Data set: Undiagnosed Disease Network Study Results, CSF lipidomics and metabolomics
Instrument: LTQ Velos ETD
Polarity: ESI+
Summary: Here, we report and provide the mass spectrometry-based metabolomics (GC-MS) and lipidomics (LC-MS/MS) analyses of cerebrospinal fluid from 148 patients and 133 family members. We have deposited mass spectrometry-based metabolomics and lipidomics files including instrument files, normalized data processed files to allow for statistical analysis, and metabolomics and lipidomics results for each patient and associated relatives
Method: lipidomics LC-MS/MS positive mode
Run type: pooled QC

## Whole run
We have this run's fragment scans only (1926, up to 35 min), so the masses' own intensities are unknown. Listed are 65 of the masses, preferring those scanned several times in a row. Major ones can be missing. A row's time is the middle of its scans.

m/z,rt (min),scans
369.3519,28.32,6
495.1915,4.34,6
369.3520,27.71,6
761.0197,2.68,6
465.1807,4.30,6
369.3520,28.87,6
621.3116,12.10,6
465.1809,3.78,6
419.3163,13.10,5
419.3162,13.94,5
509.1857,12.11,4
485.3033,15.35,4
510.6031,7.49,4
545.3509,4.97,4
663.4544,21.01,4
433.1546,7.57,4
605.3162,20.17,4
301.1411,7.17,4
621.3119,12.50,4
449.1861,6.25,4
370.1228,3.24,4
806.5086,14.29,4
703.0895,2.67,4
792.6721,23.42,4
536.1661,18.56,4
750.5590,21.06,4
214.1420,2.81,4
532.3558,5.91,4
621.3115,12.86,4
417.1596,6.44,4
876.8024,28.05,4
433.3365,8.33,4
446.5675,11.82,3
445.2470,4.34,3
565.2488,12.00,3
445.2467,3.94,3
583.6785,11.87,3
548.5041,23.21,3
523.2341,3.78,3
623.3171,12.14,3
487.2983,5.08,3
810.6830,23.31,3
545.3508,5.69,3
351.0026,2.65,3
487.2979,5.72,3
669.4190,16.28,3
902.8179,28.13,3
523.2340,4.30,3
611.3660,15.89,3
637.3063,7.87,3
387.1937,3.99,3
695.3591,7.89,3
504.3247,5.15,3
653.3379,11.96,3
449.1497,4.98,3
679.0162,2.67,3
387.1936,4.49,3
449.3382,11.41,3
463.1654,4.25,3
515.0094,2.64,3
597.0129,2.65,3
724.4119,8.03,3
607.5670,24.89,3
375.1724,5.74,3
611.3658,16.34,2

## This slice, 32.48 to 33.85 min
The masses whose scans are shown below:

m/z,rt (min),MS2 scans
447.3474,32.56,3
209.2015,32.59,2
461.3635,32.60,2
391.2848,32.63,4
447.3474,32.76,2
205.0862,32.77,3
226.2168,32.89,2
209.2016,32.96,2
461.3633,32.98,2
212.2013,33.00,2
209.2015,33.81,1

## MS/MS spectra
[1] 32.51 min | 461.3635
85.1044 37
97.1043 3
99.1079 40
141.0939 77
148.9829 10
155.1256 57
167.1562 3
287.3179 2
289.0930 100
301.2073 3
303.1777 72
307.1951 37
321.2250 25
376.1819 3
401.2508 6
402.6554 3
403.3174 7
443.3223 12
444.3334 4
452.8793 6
Best ion formula, uncertain: C29H49O4+. This ion alone may not settle the call. Some main peaks are unassigned, so the spectrum may be mixed.

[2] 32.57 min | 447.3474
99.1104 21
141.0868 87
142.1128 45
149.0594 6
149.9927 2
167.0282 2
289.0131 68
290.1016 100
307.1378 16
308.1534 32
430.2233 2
Best ion formula, uncertain: C28H47O4+. Some main peaks are unassigned, so the spectrum may be mixed.

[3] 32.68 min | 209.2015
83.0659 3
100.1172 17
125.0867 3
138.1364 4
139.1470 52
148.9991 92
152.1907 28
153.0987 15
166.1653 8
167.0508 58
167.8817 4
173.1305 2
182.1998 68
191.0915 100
Likely siloxane background ion. This scan alone may not settle the call. Estimated probability 0.88.

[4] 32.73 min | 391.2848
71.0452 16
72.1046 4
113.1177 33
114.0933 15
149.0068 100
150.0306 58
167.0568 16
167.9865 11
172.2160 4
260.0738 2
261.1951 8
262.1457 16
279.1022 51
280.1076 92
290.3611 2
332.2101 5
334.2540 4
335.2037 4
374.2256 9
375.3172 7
Best ion formula, uncertain: C24H39O4+. This scan alone may not settle the call. Some main peaks are unassigned, so the spectrum may be mixed.

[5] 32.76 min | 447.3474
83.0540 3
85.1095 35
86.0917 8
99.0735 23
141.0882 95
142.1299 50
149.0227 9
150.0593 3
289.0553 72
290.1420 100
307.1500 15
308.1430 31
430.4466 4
Best ion formula, uncertain: C28H47O4+. This scan alone may not settle the call. Some main peaks are unassigned, so the spectrum may be mixed.

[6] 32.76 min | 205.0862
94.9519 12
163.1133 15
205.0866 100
Best ion formula, uncertain: C12H13O3+. This scan alone may not settle the call.

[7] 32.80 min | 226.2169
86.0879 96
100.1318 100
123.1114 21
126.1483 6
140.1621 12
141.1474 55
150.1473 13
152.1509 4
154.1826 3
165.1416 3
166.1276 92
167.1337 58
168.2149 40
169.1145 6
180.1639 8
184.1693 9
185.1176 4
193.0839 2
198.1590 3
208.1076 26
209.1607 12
Best ion formula, uncertain: C14H28NO+. This scan alone may not settle the call. Some main peaks are unassigned, so the spectrum may be mixed.

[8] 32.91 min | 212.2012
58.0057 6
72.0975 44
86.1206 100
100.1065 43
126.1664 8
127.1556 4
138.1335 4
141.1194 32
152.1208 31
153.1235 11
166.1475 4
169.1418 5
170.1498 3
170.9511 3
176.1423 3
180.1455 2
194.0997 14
Best ion formula, uncertain: C13H26NO+. Some main peaks are unassigned, so the spectrum may be mixed.

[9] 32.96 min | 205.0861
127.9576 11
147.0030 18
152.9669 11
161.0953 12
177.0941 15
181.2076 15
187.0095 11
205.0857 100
Best ion formula, uncertain: C12H13O3+. This scan alone may not settle the call.

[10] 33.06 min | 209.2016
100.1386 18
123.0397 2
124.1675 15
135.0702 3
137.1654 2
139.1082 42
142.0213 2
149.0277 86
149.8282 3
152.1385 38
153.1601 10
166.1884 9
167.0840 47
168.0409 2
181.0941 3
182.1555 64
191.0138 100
The ion is C13H25N2+. This scan alone may not settle the call. Some main peaks are unassigned, so the spectrum may be mixed.

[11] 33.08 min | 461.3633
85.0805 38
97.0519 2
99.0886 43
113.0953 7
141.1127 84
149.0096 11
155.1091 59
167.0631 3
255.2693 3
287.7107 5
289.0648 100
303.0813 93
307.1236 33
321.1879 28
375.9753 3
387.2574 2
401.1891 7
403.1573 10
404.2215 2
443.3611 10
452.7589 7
Best ion formula, uncertain: C29H49O4+. This ion alone may not settle the call. Some main peaks are unassigned, so the spectrum may be mixed.

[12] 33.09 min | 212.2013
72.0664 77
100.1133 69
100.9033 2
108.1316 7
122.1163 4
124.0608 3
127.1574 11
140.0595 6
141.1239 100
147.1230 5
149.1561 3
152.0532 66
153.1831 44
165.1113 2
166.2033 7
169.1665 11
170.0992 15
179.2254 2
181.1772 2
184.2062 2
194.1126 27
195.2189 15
Best ion formula, uncertain: C13H26NO+. This scan alone may not settle the call. Some main peaks are unassigned, so the spectrum may be mixed.

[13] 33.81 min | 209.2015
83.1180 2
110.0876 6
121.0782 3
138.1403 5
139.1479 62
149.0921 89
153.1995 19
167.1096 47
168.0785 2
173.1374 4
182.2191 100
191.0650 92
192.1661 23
Fragments with one fitting formula: 139.1479 C10H19+. Formula: undetermined. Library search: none.

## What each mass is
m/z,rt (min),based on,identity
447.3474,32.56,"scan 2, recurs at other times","tentatively C28H47O4+ (the spectrum may be mixed) (perhaps background, or a peak's tail)"
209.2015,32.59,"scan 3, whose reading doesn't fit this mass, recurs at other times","unlabelled (perhaps background, or a peak's tail)"
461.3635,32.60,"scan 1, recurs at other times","tentatively C29H49O4+ (the spectrum may be mixed) (perhaps background, or a peak's tail)"
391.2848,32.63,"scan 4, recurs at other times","tentatively C24H39O4+ (the spectrum may be mixed) (perhaps background, or a peak's tail)"
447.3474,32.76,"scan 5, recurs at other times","tentatively C28H47O4+ (the spectrum may be mixed) (perhaps background, or a peak's tail)"
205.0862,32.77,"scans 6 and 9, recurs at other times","tentatively C12H13O3+ (perhaps background, or a peak's tail)"
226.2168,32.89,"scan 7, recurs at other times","tentatively C14H28NO+ (the spectrum may be mixed) (perhaps background, or a peak's tail)"
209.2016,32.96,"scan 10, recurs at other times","probably C13H25N2+ (the spectrum may be mixed) (perhaps background, or a peak's tail)"
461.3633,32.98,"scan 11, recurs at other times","tentatively C29H49O4+ (the spectrum may be mixed) (perhaps background, or a peak's tail)"
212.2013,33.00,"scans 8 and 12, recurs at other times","tentatively C13H26NO+ (the spectrum may be mixed) (perhaps background, or a peak's tail)"
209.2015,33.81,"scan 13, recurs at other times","unlabelled (perhaps background, or a peak's tail)"